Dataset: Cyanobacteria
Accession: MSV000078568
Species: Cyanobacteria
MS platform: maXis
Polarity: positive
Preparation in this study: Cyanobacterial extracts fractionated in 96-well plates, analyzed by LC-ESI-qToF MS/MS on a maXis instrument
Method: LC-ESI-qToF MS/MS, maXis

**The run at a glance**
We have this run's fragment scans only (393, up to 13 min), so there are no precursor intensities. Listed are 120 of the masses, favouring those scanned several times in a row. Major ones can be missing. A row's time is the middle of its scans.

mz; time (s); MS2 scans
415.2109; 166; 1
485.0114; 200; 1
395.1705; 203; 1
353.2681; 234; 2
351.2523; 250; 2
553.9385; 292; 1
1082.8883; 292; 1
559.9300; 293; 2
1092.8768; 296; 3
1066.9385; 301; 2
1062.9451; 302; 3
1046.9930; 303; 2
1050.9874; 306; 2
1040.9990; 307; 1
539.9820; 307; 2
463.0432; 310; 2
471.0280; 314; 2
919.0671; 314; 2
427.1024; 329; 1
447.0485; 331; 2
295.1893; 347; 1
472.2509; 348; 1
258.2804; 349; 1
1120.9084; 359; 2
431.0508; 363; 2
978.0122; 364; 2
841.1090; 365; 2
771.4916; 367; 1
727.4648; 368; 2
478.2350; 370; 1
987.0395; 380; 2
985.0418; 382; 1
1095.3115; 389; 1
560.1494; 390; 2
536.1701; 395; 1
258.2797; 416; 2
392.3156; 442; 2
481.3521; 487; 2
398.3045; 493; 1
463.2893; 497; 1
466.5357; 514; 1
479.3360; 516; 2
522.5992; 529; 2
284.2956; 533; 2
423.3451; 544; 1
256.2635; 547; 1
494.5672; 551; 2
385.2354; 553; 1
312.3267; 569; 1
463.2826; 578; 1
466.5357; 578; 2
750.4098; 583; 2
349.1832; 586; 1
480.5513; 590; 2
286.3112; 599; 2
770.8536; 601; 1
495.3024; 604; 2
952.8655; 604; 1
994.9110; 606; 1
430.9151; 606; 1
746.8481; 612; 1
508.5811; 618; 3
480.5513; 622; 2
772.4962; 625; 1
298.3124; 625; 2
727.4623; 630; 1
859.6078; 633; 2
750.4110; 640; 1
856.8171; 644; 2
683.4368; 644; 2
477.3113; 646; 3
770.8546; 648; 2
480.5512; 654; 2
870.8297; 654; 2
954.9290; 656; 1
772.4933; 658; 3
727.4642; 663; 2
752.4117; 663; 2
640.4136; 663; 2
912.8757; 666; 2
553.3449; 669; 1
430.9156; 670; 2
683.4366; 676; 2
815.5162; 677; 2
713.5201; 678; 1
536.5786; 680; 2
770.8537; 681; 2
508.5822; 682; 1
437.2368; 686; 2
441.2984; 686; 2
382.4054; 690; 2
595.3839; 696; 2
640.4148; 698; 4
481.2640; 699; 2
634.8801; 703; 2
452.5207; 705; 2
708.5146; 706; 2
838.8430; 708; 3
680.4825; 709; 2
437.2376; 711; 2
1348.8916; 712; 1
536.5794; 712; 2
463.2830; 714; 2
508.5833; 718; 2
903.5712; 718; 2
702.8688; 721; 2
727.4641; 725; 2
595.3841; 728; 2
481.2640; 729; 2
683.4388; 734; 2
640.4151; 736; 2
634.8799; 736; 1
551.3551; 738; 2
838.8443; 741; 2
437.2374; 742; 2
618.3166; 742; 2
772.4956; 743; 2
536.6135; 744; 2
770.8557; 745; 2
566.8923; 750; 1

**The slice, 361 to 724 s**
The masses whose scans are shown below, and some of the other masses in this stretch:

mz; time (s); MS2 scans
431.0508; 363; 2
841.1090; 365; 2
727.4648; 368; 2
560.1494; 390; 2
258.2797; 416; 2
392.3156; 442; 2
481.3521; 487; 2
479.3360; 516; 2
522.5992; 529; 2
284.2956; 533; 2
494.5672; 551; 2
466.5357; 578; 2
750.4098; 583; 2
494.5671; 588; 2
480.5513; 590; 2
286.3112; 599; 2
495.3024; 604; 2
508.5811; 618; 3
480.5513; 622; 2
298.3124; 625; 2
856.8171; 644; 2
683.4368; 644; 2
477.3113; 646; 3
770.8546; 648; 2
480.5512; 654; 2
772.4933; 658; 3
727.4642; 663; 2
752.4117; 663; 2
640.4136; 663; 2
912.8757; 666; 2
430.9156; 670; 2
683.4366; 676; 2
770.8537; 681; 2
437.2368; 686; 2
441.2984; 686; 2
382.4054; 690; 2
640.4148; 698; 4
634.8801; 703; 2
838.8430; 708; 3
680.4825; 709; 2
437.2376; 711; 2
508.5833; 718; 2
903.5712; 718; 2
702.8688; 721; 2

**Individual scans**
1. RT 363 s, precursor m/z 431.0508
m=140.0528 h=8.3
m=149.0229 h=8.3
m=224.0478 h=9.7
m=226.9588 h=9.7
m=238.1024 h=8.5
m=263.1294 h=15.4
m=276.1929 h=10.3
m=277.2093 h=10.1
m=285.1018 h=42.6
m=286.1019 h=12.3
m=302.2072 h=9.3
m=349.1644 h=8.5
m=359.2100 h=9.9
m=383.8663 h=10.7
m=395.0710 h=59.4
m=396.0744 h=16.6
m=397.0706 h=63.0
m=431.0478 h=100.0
Ion formula probably C17H23Cl3N2NaOS+. This ion alone may not settle the call.

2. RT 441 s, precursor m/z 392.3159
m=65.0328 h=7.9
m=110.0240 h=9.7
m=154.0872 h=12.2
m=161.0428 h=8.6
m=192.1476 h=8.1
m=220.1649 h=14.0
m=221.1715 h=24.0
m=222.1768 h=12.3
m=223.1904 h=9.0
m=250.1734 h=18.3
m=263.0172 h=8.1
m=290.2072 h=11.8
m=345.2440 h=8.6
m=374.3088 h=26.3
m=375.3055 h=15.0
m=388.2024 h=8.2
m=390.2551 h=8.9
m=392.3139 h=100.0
Ion formula probably C24H42NO3+.

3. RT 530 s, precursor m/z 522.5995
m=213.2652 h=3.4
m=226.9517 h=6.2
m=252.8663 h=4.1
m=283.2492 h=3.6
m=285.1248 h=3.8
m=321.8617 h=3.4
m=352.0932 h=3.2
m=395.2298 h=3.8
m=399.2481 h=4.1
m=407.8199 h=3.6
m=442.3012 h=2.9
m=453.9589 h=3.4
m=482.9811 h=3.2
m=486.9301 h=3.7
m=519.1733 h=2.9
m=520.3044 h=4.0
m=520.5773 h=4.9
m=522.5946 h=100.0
Ion formula probably C36H76N+. A better scan would help confirm this.

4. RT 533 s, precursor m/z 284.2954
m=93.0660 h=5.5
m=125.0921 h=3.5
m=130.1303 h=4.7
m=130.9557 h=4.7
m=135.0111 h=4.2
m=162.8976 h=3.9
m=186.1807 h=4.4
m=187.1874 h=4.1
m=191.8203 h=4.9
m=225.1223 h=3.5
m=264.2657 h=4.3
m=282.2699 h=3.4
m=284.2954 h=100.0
Ion formula probably C18H38NO+.

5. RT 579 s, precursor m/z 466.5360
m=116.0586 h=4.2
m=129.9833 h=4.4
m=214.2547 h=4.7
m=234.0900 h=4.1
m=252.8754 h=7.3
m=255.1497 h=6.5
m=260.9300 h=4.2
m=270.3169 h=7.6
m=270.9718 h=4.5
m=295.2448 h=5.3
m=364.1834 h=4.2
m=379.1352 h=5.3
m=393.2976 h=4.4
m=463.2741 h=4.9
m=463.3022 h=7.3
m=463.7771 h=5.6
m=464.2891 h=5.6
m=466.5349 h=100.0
Ion formula probably C32H68N+.

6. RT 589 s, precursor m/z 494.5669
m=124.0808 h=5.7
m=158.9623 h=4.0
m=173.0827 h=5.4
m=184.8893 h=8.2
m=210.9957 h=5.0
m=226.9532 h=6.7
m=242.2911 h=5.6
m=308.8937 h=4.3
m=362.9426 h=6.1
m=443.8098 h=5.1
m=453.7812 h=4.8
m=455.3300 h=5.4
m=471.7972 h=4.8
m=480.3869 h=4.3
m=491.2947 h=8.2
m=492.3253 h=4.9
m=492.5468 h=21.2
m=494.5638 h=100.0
Ion formula probably C34H72N+. A better scan would help confirm this.

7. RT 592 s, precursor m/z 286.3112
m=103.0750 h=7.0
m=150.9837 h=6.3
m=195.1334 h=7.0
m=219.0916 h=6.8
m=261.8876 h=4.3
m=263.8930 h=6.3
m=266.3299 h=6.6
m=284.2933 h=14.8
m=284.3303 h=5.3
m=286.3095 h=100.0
Ion formula probably C18H40NO+. A better scan would help confirm this.

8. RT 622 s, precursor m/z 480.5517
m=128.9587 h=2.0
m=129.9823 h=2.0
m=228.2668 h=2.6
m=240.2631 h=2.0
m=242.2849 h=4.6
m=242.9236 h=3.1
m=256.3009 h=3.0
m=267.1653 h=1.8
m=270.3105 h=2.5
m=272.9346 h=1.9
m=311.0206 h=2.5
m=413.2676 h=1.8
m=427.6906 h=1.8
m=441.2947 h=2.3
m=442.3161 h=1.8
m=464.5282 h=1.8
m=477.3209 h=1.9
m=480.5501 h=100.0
Ion formula probably C33H70N+.

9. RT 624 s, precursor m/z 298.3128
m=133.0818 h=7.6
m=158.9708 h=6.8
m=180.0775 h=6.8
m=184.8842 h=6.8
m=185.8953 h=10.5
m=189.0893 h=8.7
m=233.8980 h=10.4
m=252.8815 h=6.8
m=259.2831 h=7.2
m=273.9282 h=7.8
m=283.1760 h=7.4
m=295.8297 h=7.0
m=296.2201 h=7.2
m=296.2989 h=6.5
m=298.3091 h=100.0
Ion formula probably C19H40NO+. A better scan would help confirm this.

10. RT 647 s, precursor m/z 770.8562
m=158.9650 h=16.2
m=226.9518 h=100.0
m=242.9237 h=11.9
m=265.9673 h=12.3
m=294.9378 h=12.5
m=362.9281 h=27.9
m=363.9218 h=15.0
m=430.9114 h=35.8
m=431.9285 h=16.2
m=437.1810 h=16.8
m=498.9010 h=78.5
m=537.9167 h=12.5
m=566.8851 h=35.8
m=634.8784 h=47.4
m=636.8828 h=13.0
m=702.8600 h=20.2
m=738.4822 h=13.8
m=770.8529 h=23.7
Likely salt cluster ion. A better scan would help confirm this.

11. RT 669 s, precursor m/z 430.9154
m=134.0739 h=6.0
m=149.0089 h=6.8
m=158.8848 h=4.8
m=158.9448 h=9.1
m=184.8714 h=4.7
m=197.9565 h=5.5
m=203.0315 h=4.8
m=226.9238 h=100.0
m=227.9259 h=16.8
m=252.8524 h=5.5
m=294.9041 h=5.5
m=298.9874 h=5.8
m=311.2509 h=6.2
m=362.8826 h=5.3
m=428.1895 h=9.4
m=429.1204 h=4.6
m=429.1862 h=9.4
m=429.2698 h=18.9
Likely salt cluster ion.

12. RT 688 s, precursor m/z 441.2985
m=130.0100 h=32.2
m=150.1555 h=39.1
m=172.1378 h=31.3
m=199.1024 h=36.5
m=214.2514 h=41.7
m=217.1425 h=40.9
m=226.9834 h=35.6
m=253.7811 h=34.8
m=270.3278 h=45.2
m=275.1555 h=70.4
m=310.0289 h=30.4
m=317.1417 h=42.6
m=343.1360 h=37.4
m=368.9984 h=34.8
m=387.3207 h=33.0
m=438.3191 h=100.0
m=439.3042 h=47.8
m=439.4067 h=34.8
Ion formula probably C26H42NaO4+. A better scan would help confirm this.

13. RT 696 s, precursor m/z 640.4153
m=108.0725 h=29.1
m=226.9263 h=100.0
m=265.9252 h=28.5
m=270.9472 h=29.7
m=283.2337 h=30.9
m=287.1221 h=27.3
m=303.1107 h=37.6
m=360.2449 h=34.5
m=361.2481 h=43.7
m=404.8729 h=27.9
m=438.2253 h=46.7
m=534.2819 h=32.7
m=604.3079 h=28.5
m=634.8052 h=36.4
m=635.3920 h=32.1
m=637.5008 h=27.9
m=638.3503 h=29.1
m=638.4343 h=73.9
Ion formula probably C33H60NaO10+. What was isolated is the M+1 isotope of that ion.

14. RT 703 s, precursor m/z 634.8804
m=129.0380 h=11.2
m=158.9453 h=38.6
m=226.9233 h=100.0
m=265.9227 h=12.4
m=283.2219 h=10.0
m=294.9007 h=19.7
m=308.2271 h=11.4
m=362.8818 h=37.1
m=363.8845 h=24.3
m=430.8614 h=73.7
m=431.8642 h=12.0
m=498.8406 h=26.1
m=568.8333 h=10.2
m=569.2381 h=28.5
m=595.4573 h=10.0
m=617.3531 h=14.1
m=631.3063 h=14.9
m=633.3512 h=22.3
Likely salt cluster ion. A better scan would help confirm this.

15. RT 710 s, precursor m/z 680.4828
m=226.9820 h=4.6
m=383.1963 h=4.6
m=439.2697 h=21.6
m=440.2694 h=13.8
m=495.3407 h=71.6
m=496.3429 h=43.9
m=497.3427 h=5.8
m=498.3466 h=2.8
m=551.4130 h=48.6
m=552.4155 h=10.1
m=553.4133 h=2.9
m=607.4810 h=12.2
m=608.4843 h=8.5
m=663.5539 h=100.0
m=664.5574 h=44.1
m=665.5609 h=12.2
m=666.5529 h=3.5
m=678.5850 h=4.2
Ion formula probably C42H67NO4P+. A better scan would help confirm this.

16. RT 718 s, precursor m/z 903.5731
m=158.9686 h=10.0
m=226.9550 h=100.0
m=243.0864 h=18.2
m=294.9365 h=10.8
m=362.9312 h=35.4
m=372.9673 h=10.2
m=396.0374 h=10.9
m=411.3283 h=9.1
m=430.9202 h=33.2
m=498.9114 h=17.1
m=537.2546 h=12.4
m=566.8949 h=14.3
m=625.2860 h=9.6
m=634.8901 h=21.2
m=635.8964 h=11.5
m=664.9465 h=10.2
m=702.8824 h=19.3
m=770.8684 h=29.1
Ion formula probably C55H75N4O7+. A better scan would help confirm this. Much of the strong signal is not assigned to this ion.

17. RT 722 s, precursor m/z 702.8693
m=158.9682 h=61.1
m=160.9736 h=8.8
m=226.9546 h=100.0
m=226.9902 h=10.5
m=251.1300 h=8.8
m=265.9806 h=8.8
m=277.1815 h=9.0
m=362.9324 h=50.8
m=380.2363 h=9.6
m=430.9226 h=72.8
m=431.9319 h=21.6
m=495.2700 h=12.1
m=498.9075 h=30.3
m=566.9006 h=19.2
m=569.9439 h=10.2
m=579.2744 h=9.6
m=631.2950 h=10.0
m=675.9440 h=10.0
Reads as salt cluster ion (C10H6O16F6Na9+). A better scan would help confirm this.

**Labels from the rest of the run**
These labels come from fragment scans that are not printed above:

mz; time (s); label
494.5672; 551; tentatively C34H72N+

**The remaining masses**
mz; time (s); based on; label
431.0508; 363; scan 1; tentatively C17H23Cl3N2NaOS+
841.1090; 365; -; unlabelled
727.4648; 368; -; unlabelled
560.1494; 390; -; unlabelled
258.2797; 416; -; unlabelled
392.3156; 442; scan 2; tentatively C24H42NO3+
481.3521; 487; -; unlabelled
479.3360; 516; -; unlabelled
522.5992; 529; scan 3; tentatively C36H76N+
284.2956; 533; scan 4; tentatively C18H38NO+
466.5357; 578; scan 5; tentatively C32H68N+
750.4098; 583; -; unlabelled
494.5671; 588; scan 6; tentatively C34H72N+
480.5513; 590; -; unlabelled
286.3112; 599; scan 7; tentatively C18H40NO+
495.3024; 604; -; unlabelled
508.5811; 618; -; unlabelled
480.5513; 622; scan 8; tentatively C33H70N+
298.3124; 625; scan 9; tentatively C19H40NO+
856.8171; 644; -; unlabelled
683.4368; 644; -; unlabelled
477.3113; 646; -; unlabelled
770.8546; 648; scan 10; probably a salt cluster ion
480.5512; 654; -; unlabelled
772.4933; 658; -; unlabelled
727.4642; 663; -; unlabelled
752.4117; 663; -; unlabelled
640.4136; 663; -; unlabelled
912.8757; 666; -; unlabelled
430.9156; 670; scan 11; probably a salt cluster ion
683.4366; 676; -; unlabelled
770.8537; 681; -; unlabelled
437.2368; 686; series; probably a PEG-type polymer or detergent, one of a series 44.026 Da apart in neutral mass
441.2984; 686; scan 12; tentatively C26H42NaO4+
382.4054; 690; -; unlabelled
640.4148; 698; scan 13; perhaps an isotope peak of C33H60NaO10+
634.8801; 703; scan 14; probably a salt cluster ion
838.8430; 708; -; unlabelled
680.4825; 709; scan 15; tentatively C42H67NO4P+
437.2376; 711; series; probably a PEG-type polymer or detergent, one of a series 44.026 Da apart in neutral mass
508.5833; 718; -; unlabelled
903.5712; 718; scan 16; tentatively C55H75N4O7+ (the spectrum may be mixed)
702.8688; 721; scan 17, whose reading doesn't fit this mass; unlabelled